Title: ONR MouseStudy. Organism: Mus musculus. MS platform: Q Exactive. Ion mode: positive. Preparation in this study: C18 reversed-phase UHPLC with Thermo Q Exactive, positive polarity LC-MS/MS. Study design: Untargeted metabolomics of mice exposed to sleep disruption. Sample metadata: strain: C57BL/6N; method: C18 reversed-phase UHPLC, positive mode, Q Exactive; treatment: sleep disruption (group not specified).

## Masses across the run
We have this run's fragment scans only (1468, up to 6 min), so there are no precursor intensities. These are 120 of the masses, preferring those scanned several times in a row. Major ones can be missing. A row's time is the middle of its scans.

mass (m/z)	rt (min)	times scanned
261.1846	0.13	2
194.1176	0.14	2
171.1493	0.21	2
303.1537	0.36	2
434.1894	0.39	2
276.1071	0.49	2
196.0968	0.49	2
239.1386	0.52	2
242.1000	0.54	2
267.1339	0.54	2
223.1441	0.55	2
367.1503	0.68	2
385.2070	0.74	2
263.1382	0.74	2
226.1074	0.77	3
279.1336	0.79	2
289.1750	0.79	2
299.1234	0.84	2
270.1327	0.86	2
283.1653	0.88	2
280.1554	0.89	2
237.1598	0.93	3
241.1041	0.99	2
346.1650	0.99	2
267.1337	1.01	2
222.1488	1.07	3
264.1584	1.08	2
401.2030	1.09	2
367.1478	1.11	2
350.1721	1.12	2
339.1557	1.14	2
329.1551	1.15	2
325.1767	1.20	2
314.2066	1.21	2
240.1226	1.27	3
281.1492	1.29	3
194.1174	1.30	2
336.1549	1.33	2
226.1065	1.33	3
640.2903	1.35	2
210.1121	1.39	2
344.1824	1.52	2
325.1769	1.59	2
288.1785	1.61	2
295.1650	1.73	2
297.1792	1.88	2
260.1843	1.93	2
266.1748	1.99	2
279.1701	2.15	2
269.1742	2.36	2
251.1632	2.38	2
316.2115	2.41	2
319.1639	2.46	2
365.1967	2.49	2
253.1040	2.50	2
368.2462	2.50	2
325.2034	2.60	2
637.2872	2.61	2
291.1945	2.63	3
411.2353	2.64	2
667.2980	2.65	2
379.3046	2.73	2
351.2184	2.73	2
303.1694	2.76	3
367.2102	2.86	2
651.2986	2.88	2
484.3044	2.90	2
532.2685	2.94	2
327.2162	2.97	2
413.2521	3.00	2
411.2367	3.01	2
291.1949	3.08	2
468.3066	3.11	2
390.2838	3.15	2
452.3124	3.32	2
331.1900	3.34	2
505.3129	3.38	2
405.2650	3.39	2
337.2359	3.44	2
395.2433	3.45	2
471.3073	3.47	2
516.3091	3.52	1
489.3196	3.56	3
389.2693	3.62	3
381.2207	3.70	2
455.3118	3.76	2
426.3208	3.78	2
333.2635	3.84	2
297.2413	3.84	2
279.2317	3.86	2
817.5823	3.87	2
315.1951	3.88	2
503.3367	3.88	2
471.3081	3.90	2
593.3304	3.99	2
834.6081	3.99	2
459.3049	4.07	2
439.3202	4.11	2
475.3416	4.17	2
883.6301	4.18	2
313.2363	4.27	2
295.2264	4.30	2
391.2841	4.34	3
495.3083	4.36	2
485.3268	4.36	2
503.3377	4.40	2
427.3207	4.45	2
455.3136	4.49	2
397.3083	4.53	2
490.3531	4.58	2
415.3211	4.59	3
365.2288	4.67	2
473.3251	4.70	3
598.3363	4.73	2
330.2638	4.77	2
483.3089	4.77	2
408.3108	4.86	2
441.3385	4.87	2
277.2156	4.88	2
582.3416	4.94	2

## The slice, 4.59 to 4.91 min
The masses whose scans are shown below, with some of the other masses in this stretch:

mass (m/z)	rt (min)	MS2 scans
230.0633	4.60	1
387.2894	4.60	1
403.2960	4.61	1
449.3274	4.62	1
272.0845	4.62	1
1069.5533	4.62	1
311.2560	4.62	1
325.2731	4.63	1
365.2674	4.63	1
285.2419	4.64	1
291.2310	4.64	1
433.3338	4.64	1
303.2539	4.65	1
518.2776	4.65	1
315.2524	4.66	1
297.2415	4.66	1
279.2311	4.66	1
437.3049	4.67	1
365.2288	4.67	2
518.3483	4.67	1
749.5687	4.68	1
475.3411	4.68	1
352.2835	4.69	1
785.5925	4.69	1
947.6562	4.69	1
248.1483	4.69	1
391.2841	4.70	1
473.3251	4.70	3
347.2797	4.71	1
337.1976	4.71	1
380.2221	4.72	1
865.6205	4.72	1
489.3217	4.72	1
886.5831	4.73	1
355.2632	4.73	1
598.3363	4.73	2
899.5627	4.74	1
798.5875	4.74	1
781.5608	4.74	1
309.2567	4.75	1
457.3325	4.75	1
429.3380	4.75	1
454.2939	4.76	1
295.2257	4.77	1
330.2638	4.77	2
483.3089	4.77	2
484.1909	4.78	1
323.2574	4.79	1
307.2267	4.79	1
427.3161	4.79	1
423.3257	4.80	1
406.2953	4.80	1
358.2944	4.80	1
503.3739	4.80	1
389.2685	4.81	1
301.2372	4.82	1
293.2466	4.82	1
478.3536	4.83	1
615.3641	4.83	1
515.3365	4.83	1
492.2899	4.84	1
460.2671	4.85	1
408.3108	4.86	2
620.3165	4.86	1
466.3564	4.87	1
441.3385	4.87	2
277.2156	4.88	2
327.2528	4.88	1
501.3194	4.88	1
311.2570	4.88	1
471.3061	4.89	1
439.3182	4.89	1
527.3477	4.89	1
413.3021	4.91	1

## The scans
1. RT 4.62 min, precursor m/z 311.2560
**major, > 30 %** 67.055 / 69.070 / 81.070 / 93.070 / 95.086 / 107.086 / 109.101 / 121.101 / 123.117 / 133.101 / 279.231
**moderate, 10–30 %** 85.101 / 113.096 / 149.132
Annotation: Composition C19H35O3+; not identified further.
Peak assignments:
  67.055 C5H7+
  69.070 C5H9+
  81.070 C6H9+
  85.101 C6H13+
  93.070 C7H9+
  95.086 C7H11+
  107.086 C8H11+
  109.101 C8H13+
  113.096 C7H13O+
  123.117 C9H15+
  149.132 C11H17+
  279.231 C18H31O2+ loss of CH4O

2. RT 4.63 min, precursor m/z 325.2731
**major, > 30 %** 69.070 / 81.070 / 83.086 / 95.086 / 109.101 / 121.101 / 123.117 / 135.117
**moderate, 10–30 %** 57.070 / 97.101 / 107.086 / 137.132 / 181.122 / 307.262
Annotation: Composition C20H37O3+; not identified further.
Peak assignments:
  57.070 C4H9+
  69.070 C5H9+
  81.070 C6H9+
  83.086 C6H11+
  95.086 C7H11+
  97.101 C7H13+
  107.086 C8H11+
  109.101 C8H13+
  123.117 C9H15+
  135.117 C10H15+
  137.132 C10H17+
  181.122 C11H17O2+
  307.262 C20H35O2+ loss of H2O

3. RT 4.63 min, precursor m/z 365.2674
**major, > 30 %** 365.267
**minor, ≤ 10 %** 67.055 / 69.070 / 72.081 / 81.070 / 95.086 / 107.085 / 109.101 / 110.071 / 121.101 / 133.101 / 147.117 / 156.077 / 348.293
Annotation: Small ions: 156.077 C6H10N3O2+, 147.117 C11H15+, 110.071 C5H8N3+, 109.101 C8H13+, 107.085 C8H11+, 95.086 C7H11+, 81.070 C6H9+, 72.081 C4H10N+, 69.070 C5H9+, 67.055 C5H7+.

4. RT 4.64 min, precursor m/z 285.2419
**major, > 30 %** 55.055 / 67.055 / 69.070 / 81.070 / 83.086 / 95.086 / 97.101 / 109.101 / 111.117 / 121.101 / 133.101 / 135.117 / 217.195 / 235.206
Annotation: Composition C17H33O3+; not identified further. Likely class: Fatty Acyls.
Peak assignments:
  55.055 C4H7+
  67.055 C5H7+
  69.070 C5H9+
  81.070 C6H9+
  83.086 C6H11+
  95.086 C7H11+
  97.101 C7H13+
  109.101 C8H13+
  111.117 C8H15+
  135.117 C10H15+
  217.195 C16H25+
  235.206 C16H27O+

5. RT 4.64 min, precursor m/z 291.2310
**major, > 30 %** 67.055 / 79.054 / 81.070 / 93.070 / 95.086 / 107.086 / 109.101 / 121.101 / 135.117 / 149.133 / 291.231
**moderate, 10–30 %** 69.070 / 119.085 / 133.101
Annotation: Composition C19H31O2+; not identified further. Likely class: Fatty Acyls.
Peak assignments:
  67.055 C5H7+
  69.070 C5H9+
  79.054 C6H7+
  81.070 C6H9+
  93.070 C7H9+
  95.086 C7H11+
  107.086 C8H11+
  109.101 C8H13+
  119.085 C9H11+
  135.117 C10H15+
  149.133 C11H17+
  291.231 precursor

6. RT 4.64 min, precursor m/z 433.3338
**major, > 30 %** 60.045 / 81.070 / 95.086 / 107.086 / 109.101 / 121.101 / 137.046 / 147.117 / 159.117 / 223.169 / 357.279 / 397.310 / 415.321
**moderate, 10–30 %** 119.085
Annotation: Composition C27H45O4+; not identified further.
Peak assignments:
  81.070 C6H9+
  95.086 C7H11+
  107.086 C8H11+
  109.101 C8H13+
  119.085 C9H11+
  147.117 C11H15+
  159.117 C12H15+
  223.169 C14H23O2+
  357.279 C24H37O2+ loss of C3H8O2
  397.310 C27H41O2+ loss of 2 H2O
  415.321 C27H43O3+ loss of H2O
Chance of each structure for C27H46O5 [M+H-H2O]+:
  1beta,3alpha,7alpha-trihydroxy-5beta-cholestan-26-oic acid, CC(CCCC(C)C1CCC2C3C(O)CC4CC(O)CC(O)C4(C)C3CCC12C)C(=O)O (0.10)
  none of these (0.90)

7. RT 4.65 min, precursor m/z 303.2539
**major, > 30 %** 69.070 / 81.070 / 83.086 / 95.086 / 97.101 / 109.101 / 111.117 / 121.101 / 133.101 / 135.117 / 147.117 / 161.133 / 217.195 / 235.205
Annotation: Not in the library, but it fragments like Nephrosteranic acid (CCCCCCCCCCCC1OC(=O)C(C)C1C(=O)O) offset by +4.0313 = +H4. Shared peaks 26, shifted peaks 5. Formula C17H34O4, [M+H]+. The scaffold is a hypothesis.
Peak assignments:
  69.070 C5H9+
  81.070 C6H9+
  83.086 C6H11+
  95.086 C7H11+
  97.101 C7H13+
  109.101 C8H13+
  111.117 C8H15+
  135.117 C10H15+
  147.117 C11H15+
  161.133 C12H17+
  217.195 C16H25+
  235.205 C16H27O+

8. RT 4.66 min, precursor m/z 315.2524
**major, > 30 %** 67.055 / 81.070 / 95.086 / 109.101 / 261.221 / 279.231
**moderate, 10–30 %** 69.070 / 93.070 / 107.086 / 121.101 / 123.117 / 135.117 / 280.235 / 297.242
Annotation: Ion C18H35O4+, likely [M+H]+ of C18H34O4; structure open.
Peak assignments:
  67.055 C5H7+
  69.070 C5H9+
  81.070 C6H9+
  93.070 C7H9+
  95.086 C7H11+
  107.086 C8H11+
  109.101 C8H13+
  123.117 C9H15+
  135.117 C10H15+
  261.221 C18H29O+ loss of 3 H2O
  279.231 C18H31O2+ loss of 2 H2O
  297.242 C18H33O3+ loss of H2O
Chance of each structure for C18H34O4 [M+H]+:
  18-hydroxy-(9,10)-epoxy-octadecanoate, O=C(O)CCCCCCCC1OC1CCCCCCCCO (0.10)
  none of these (0.90)

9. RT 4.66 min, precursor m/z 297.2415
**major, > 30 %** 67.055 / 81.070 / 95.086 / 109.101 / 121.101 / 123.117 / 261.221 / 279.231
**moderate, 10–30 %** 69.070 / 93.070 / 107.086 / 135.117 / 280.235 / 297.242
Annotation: Elutes with scan 8, and together they fit one molecule, C18H34O4, as [M+H]+ there and [M+H-H2O]+ here. The ion is then C18H33O3+.
Peak assignments:
  67.055 C5H7+
  69.070 C5H9+
  81.070 C6H9+
  93.070 C7H9+
  95.086 C7H11+
  107.086 C8H11+
  109.101 C8H13+
  123.117 C9H15+
  135.117 C10H15+
  261.221 C18H29O+ loss of 2 H2O
  279.231 C18H31O2+ loss of H2O
  297.242 precursor

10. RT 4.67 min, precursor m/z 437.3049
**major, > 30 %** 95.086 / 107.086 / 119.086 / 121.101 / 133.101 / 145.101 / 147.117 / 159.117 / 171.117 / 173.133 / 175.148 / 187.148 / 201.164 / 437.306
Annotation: Level 3: related to the [M+H-H2O]+ ion of enoxolone, CC1(C(=O)O)CCC2(C)CCC3(C)C(=CC(=O)C4C5(C)CCC(O)C(C)(C)C5CCC43C)C2C1, with -CH4 (-16.0313 Da). 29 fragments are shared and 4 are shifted. Ion formula C29H41O3+. The link is tentative.
Peak assignments:
  95.086 C7H11+
  107.086 C8H11+
  119.086 C9H11+
  145.101 C11H13+
  147.117 C11H15+
  159.117 C12H15+
  171.117 C13H15+
  173.133 C13H17+
  175.148 C13H19+
  187.148 C14H19+
  201.164 C15H21+
  437.306 precursor

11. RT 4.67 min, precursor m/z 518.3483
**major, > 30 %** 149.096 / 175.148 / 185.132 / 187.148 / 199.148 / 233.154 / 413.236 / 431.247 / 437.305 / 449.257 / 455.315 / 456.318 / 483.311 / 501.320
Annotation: Ion C30H48NO6+, likely [M+NH4]+ of C30H44O6; structure open.
Peak assignments:
  149.096 C10H13O+
  175.148 C13H19+
  185.132 C14H17+
  187.148 C14H19+
  199.148 C15H19+
  233.154 C15H21O2+
  437.305 C29H41O3+
  455.315 C29H43O4+ loss of CH5NO2
  483.311 C30H43O5+ loss of H2O + NH3
  501.320 C30H45O6+ loss of NH3

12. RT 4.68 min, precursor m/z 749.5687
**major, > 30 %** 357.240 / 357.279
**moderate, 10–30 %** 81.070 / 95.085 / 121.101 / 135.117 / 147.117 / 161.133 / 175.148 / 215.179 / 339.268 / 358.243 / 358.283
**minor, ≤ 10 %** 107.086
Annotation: Ranked ion formulas (unconfirmed): C43H77N2O8+, score 0.16. Small ions: 161.133 C12H17+, 147.117 C11H15+, 135.117 C10H15+, 107.086 C8H11+, 95.085 C7H11+, 81.070 C6H9+.

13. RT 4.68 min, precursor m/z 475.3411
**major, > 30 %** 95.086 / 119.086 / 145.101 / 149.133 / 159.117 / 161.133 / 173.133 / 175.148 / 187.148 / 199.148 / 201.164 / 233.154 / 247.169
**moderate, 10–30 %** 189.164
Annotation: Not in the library, but it fragments like ilexgeninA (CC1CCC2(C(=O)O)CCC3(C)C(=CCC4C5(C)CCC(O)C(C)(C(=O)O)C5CCC43C)C2C1(C)O) offset by -27.9949 = -CO. 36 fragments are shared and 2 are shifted. Likely C29H46O5, observed as [M+H]+. Treat the relationship as a lead only.
Peak assignments:
  95.086 C7H11+
  119.086 C9H11+
  145.101 C11H13+
  149.133 C11H17+
  159.117 C12H15+
  161.133 C12H17+
  173.133 C13H17+
  175.148 C13H19+
  187.148 C14H19+
  189.164 C14H21+
  199.148 C15H19+
  201.164 C15H21+
  247.169 C16H23O2+

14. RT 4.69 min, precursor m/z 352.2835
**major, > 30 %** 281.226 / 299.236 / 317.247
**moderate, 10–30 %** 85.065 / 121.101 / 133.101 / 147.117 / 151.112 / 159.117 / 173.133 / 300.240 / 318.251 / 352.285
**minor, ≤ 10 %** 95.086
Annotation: Level 3: related to the [M+NH4]+ ion of ChenoDeoxyCholic acid, CC(CCC(=O)O)C1CCC2C3C(O)CC4CC(O)CCC4(C)C3CCC12C, with -C3H6O (-58.0419 Da). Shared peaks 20, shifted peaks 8. Ion C21H38NO3+, neutral C21H34O3. The scaffold is a hypothesis.
Peak assignments:
  95.086 C7H11+
  147.117 C11H15+
  159.117 C12H15+
  281.226 C21H29+
  299.236 C21H31O+ loss of 2 H2O + NH3
  317.247 C21H33O2+ loss of H2O + NH3
  352.285 precursor

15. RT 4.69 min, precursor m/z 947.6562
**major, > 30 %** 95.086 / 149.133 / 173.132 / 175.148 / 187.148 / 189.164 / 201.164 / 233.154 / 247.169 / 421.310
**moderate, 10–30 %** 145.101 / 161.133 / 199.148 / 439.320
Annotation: Small ions: 173.132 C13H17+, 161.133 C12H17+, 149.133 C11H17+, 145.101 C11H13+, 95.086 C7H11+.

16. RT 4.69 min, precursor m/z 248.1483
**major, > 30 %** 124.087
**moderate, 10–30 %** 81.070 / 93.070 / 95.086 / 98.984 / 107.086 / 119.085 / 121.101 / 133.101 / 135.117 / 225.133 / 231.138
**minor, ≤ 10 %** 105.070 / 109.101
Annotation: Small ions: 135.117 C10H15+, 119.085 C9H11+, 109.101 C8H13+, 107.086 C8H11+, 105.070 C8H9+, 95.086 C7H11+, 93.070 C7H9+, 81.070 C6H9+.

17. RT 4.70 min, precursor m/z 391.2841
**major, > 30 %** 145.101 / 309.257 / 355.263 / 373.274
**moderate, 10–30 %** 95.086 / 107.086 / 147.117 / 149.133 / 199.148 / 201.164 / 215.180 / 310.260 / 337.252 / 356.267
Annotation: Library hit: 12-Ketolithocholic acid; C24H38O4; [M+H]+; CC(CCC(=O)O)C1CCC2C3CCC4CC(O)CCC4(C)C3CC(=O)C12C. Compound class: Lipids and lipid-like molecules > Steroids and steroid derivatives.
Peak assignments:
  95.086 C7H11+
  107.086 C8H11+
  145.101 C11H13+
  147.117 C11H15+
  149.133 C11H17+
  199.148 C15H19+
  201.164 C15H21+
  215.180 C16H23+
  309.257 C23H33+
  337.252 C24H33O+ loss of 3 H2O
  355.263 C24H35O2+ loss of 2 H2O
  373.274 C24H37O3+ loss of H2O

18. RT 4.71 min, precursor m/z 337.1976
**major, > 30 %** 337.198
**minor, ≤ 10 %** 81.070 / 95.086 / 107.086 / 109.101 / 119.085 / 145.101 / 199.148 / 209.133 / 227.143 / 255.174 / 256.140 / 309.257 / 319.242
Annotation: Best ion formula, uncertain: C17H30NaO5+. Another ion of the same compound would help confirm this.
Peak assignments:
  81.070 C6H9+
  95.086 C7H11+
  107.086 C8H11+
  109.101 C8H13+
  119.085 C9H11+
  145.101 C11H13+
  199.148 C15H19+
  209.133 C16H17+
  227.143 C16H19O+
  337.198 precursor

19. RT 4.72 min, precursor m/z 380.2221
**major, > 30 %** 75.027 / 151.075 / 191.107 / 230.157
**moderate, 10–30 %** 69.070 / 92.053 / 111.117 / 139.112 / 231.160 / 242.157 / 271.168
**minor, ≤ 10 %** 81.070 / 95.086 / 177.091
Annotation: Ion C21H34NO3S+, likely [M+H]+ of C21H33NO3S; structure open. Likely class: Benzopyrans.
Peak assignments:
  69.070 C5H9+
  75.027 C3H7S+
  81.070 C6H9+
  92.053 C3H10NS+
  95.086 C7H11+
  111.117 C8H15+
  139.112 C9H15O+
  151.075 C9H11O2+
  177.091 C11H13O2+
  191.107 C12H15O2+
  230.157 C12H24NOS+
  242.157 C13H24NOS+
  271.168 C18H23O2+
Chance of each structure for C21H33NO3S [M+H]+:
  CSCCNC(=O)C(C)CCCC1(C)CCc2cc(O)c(C)c(C)c2O1 (in silico) (0.21)
  none of these (0.79)

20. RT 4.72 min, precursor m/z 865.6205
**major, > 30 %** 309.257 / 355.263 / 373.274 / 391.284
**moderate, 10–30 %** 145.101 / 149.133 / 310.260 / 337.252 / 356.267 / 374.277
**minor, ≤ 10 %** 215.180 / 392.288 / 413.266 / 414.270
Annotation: Small ions: 149.133 C11H17+, 145.101 C11H13+.

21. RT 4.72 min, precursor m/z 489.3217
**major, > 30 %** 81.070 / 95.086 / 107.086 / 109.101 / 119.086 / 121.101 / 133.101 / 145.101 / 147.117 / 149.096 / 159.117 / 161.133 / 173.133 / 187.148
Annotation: Ion C29H45O6+, likely [M+H]+ of C29H44O6; structure open.
Peak assignments:
  81.070 C6H9+
  95.086 C7H11+
  107.086 C8H11+
  109.101 C8H13+
  119.086 C9H11+
  145.101 C11H13+
  147.117 C11H15+
  149.096 C10H13O+
  159.117 C12H15+
  161.133 C12H17+
  173.133 C13H17+
  187.148 C14H19+
Chance of each structure for C29H44O6 [M+H]+:
  CC1(C)CCC2(C(=O)O)CCC3=C(CCC4C3(C)CCC3C4(C)CC(O)C(O)C3(C)C(=O)O)C2C1 (0.13)
  none of these (0.87)

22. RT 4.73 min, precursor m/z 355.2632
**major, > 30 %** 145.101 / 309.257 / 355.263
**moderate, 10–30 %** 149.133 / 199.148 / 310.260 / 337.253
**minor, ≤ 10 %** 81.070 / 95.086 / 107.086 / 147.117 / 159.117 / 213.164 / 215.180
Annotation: Comes out with scan 17, and the two masses fit one molecule, C24H38O4, as [M+H]+ there and [M+H-2H2O]+ here. So this ion is probably C24H35O2+.
Peak assignments:
  81.070 C6H9+
  95.086 C7H11+
  107.086 C8H11+
  145.101 C11H13+
  147.117 C11H15+
  149.133 C11H17+
  159.117 C12H15+
  199.148 C15H19+
  213.164 C16H21+
  215.180 C16H23+
  309.257 C23H33+ loss of CH2O2
  337.253 C24H33O+ loss of H2O
  355.263 precursor

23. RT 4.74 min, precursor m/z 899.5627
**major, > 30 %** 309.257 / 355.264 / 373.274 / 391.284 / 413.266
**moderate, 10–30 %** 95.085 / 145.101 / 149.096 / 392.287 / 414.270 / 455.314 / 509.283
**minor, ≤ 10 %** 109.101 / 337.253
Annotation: Small ions: 145.101 C11H13+, 109.101 C8H13+, 95.085 C7H11+.

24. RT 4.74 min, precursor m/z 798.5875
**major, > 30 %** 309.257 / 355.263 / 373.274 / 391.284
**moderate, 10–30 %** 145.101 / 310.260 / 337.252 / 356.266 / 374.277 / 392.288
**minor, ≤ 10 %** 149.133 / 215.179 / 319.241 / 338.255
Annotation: Comes out with scan 17, and together they fit one molecule, C24H38O4, as [M+H]+ there and [2M+NH4]+ here. Likely 12-Ketolithocholic acid, CC(CCC(=O)O)C1CCC2C3CCC4CC(O)CCC4(C)C3CC(=O)C12C or a close isomer (C24H38O4, [2M+NH4]+). Likely class: Steroids and steroid derivatives. Another ion of the same compound would help confirm this.
Peak assignments:
  145.101 C11H13+
  149.133 C11H17+
  215.179 C16H23+
  309.257 C23H33+
  319.241 C24H31+
  337.252 C24H33O+
  355.263 C24H35O2+
  373.274 C24H37O3+
  391.284 C24H39O4+

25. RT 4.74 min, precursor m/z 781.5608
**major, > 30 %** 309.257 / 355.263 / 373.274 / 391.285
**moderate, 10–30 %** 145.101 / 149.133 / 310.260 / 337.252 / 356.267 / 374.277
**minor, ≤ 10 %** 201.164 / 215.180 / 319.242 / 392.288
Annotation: Elutes with scan 17, and together they fit one molecule, C24H38O4, as [M+H]+ there and [2M+H]+ here. That would make the ion C48H77O8+.
Peak assignments:
  145.101 C11H13+
  149.133 C11H17+
  201.164 C15H21+
  215.180 C16H23+
  309.257 C23H33+
  319.242 C24H31+
  337.252 C24H33O+
  355.263 C24H35O2+
  373.274 C24H37O3+
  391.285 C24H39O4+

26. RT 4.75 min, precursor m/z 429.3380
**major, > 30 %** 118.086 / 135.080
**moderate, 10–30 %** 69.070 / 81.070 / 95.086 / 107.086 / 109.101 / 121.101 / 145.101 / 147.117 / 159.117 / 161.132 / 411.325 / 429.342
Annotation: Composition C28H45O3+; not identified further.
Peak assignments:
  69.070 C5H9+
  81.070 C6H9+
  95.086 C7H11+
  107.086 C8H11+
  109.101 C8H13+
  135.080 C9H11O+
  145.101 C11H13+
  147.117 C11H15+
  159.117 C12H15+
  161.132 C12H17+
  411.325 C28H43O2+ loss of H2O

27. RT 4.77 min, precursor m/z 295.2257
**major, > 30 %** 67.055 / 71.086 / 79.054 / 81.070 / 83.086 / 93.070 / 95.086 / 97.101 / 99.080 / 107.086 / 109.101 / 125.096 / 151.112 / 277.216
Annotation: Composition C18H31O3+; not identified further.
Peak assignments:
  67.055 C5H7+
  71.086 C5H11+
  79.054 C6H7+
  81.070 C6H9+
  83.086 C6H11+
  93.070 C7H9+
  95.086 C7H11+
  97.101 C7H13+
  99.080 C6H11O+
  107.086 C8H11+
  109.101 C8H13+
  125.096 C8H13O+
  151.112 C10H15O+
  277.216 C18H29O2+ loss of H2O

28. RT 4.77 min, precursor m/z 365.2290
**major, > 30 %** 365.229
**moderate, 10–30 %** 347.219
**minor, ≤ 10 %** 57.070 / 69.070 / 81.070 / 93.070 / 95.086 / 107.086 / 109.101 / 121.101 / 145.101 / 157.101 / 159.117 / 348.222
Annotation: Ion C19H34NaO5+, likely [M+Na]+ of C19H34O5; structure open.
Peak assignments:
  57.070 C4H9+
  69.070 C5H9+
  81.070 C6H9+
  93.070 C7H9+
  95.086 C7H11+
  107.086 C8H11+
  109.101 C8H13+
  145.101 C11H13+
  157.101 C12H13+
  159.117 C12H15+
  347.219 C19H32NaO4+ loss of H2O
  365.229 precursor

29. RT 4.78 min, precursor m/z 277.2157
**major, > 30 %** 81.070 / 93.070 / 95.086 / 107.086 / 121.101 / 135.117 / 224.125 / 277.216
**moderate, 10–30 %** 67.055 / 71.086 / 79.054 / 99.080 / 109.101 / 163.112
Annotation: Composition C18H29O2+; not identified further.
Peak assignments:
  67.055 C5H7+
  71.086 C5H11+
  79.054 C6H7+
  81.070 C6H9+
  93.070 C7H9+
  95.086 C7H11+
  99.080 C6H11O+
  107.086 C8H11+
  109.101 C8H13+
  135.117 C10H15+
  163.112 C11H15O+
  277.216 precursor

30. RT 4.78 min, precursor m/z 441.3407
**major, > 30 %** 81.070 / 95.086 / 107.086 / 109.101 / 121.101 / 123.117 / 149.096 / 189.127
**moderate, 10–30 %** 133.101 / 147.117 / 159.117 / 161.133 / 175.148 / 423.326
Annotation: Ranked ion formulas (unconfirmed): C26H49O3S+, score 0.18. Small ions: 161.133 C12H17+, 159.117 C12H15+, 149.096 C10H13O+, 147.117 C11H15+, 123.117 C9H15+, 109.101 C8H13+, 107.086 C8H11+, 95.086 C7H11+, 81.070 C6H9+.

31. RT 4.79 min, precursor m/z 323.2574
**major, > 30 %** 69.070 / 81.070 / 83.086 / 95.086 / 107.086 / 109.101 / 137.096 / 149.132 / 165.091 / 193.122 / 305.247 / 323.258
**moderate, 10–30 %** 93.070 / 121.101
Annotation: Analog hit: FA 20:4 | [M+H]+ | delta +18.0106 | +H2O. 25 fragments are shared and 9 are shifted. Ion formula C20H35O3+. Reads as water added: a hydrated form, or a less dehydrated ion of the same compound. The scaffold is a hypothesis.
Peak assignments:
  69.070 C5H9+
  81.070 C6H9+
  83.086 C6H11+
  93.070 C7H9+
  95.086 C7H11+
  107.086 C8H11+
  109.101 C8H13+
  137.096 C9H13O+
  149.132 C11H17+
  165.091 C10H13O2+
  193.122 C12H17O2+
  305.247 C20H33O2+ loss of H2O
  323.258 precursor

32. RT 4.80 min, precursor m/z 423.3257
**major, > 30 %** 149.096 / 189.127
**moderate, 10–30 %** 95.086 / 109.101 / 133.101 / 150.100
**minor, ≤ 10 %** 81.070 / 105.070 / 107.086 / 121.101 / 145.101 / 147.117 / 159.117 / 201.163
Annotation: Composition C29H43O2+; not identified further. Likely class: Prenol lipids.
Peak assignments:
  81.070 C6H9+
  95.086 C7H11+
  105.070 C8H9+
  107.086 C8H11+
  109.101 C8H13+
  145.101 C11H13+
  147.117 C11H15+
  149.096 C10H13O+
  159.117 C12H15+
  189.127 C13H17O+
  201.163 C15H21+

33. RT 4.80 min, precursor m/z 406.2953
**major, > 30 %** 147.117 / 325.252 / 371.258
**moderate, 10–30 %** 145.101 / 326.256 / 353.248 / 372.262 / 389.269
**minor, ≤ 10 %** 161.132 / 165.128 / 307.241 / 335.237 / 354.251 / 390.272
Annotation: Ion C24H40NO4+, likely [M+NH4]+ of C24H36O4; structure open. Likely class: Steroids and steroid derivatives.
Peak assignments:
  145.101 C11H13+
  147.117 C11H15+
  161.132 C12H17+
  165.128 C11H17O+
  307.241 C23H31+
  325.252 C23H33O+
  335.237 C24H31O+
  353.248 C24H33O2+ loss of 2 H2O + NH3
  371.258 C24H35O3+ loss of H2O + NH3
  389.269 C24H37O4+ loss of NH3
Chance of each structure for C24H36O4 [M+NH4]+:
  3,12-Diketocholanic acid, CC(CCC(=O)O)C1CCC2C3CCC4CC(=O)CCC4(C)C3CC(=O)C12C (0.45)
  3,7-Diketocholanic acid, CC(CCC(=O)O)C1CCC2C3C(=O)CC4CC(=O)CCC4(C)C3CCC12C (0.07)
  none of these (0.48)

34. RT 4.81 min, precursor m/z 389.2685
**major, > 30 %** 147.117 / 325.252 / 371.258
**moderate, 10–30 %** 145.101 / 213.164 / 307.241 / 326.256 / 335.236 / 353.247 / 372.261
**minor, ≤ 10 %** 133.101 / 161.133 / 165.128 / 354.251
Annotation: Comes out with scan 33, and together they fit one molecule, C24H36O4, as [M+NH4]+ there and [M+H]+ here. The ion is then C24H37O4+.
Peak assignments:
  145.101 C11H13+
  147.117 C11H15+
  161.133 C12H17+
  165.128 C11H17O+
  213.164 C16H21+
  307.241 C23H31+
  325.252 C23H33O+ loss of CH2O2 + H2O
  335.236 C24H31O+ loss of 3 H2O
  353.247 C24H33O2+ loss of 2 H2O
  371.258 C24H35O3+ loss of H2O

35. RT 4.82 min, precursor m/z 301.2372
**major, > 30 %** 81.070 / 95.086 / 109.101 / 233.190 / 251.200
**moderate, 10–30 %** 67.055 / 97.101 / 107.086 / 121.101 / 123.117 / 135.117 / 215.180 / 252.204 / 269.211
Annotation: Ion C17H33O4+, likely [M+H]+ of C17H32O4; structure open. Likely class: Fatty Acyls.
Peak assignments:
  67.055 C5H7+
  81.070 C6H9+
  95.086 C7H11+
  97.101 C7H13+
  107.086 C8H11+
  109.101 C8H13+
  123.117 C9H15+
  135.117 C10H15+
  215.180 C16H23+
  233.190 C16H25O+
  251.200 C16H27O2+
  269.211 C16H29O3+ loss of CH4O
Chance of each structure for C17H32O4 [M+H]+:
  methyl 16-hydroxy-9-oxohexadecanoate, COC(=O)CCCCCCCC(=O)CCCCCCCO (0.49)
  methyl 16-hydroxy-8-oxohexadecanoate, COC(=O)CCCCCCC(=O)CCCCCCCCO (0.05)
  none of these (0.46)

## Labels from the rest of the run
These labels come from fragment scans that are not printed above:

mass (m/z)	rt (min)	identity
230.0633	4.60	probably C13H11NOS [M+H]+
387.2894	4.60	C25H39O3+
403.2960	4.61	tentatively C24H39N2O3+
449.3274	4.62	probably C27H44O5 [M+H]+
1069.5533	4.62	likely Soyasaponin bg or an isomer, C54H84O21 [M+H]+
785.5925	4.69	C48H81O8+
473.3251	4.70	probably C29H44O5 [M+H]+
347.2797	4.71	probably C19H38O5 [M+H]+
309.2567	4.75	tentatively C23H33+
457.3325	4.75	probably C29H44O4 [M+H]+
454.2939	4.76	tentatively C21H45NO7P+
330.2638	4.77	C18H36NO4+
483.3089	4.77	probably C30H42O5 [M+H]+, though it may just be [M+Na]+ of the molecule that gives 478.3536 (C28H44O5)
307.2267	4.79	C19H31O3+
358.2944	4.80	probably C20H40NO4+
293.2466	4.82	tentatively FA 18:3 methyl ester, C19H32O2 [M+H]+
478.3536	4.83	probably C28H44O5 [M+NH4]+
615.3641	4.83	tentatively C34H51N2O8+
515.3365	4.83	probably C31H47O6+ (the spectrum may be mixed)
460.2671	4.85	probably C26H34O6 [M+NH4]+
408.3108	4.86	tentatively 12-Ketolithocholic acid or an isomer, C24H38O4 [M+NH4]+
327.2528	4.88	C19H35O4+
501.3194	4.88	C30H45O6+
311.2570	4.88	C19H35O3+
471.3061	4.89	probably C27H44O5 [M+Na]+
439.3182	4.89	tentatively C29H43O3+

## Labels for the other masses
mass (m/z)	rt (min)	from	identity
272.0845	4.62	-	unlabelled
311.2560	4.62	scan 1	C19H35O3+
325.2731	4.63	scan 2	C20H37O3+
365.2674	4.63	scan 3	unlabelled
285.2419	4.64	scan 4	C17H33O3+
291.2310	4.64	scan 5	C19H31O2+
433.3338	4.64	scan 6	C27H45O4+
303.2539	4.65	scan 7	probably C17H34O4 [M+H]+
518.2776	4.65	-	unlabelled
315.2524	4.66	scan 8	probably C18H34O4 [M+H]+
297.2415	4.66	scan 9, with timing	probably [M+H-H2O]+ of the molecule that gives 315.2524 (C18H34O4)
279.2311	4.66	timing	probably [M+H-2H2O]+ of the molecule that gives 315.2524 (C18H34O4)
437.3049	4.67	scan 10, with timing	probably [M+H-2H2O]+ of the molecule that gives 473.3251 (C29H44O5)
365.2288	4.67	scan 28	probably C19H34O5 [M+Na]+
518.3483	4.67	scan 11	probably C30H44O6 [M+NH4]+
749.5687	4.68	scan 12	unlabelled
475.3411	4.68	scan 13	probably C29H46O5 [M+H]+
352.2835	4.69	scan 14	probably C21H34O3 [M+NH4]+
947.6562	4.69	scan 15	unlabelled
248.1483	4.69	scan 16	unlabelled
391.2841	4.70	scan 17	putatively 12-Ketolithocholic acid, C24H38O4 [M+H]+
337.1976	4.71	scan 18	tentatively C17H30NaO5+
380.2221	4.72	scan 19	probably C21H33NO3S [M+H]+
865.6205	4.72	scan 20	unlabelled
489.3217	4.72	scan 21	probably C29H44O6 [M+H]+
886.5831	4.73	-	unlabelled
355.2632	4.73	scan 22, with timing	probably [M+H-2H2O]+ of the molecule that gives 391.2841 (putatively 12-Ketolithocholic acid)
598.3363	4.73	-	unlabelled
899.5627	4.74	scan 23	unlabelled
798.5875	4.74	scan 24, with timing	probably [2M+NH4]+ of the molecule that gives 391.2841 (putatively 12-Ketolithocholic acid)
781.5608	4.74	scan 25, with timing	probably [2M+H]+ of the molecule that gives 391.2841 (putatively 12-Ketolithocholic acid)
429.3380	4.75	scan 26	C28H45O3+
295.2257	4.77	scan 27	C18H31O3+
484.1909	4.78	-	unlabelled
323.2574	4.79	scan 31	C20H35O3+
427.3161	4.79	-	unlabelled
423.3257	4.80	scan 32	C29H43O2+
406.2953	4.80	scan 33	probably C24H36O4 [M+NH4]+
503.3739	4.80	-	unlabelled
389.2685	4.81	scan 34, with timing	probably [M+H]+ of the molecule that gives 406.2953 (C24H36O4)
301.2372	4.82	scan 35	probably C17H32O4 [M+H]+
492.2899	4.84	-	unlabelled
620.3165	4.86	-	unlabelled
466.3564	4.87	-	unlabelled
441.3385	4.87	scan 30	unlabelled
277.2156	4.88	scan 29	C18H29O2+
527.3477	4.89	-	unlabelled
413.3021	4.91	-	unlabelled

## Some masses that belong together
- At 4.66 min, 3 masses probably come from one molecule, C18H34O4: 315.2524 [M+H]+, 297.2415 [M+H-H2O]+ and 279.2311 [M+H-2H2O]+.
- At 4.70 min, 4 masses probably come from one molecule, putatively 12-Ketolithocholic acid (C24H38O4): 391.2841 [M+H]+, 355.2632 [M+H-2H2O]+, 781.5608 [2M+H]+ and 798.5875 [2M+NH4]+.
- At 4.70 min, 2 masses probably come from one molecule, C29H44O5: 473.3251 [M+H]+ and 437.3049 [M+H-2H2O]+.
- At 4.80 min, 2 masses probably come from one molecule, C24H36O4: 406.2953 [M+NH4]+ and 389.2685 [M+H]+.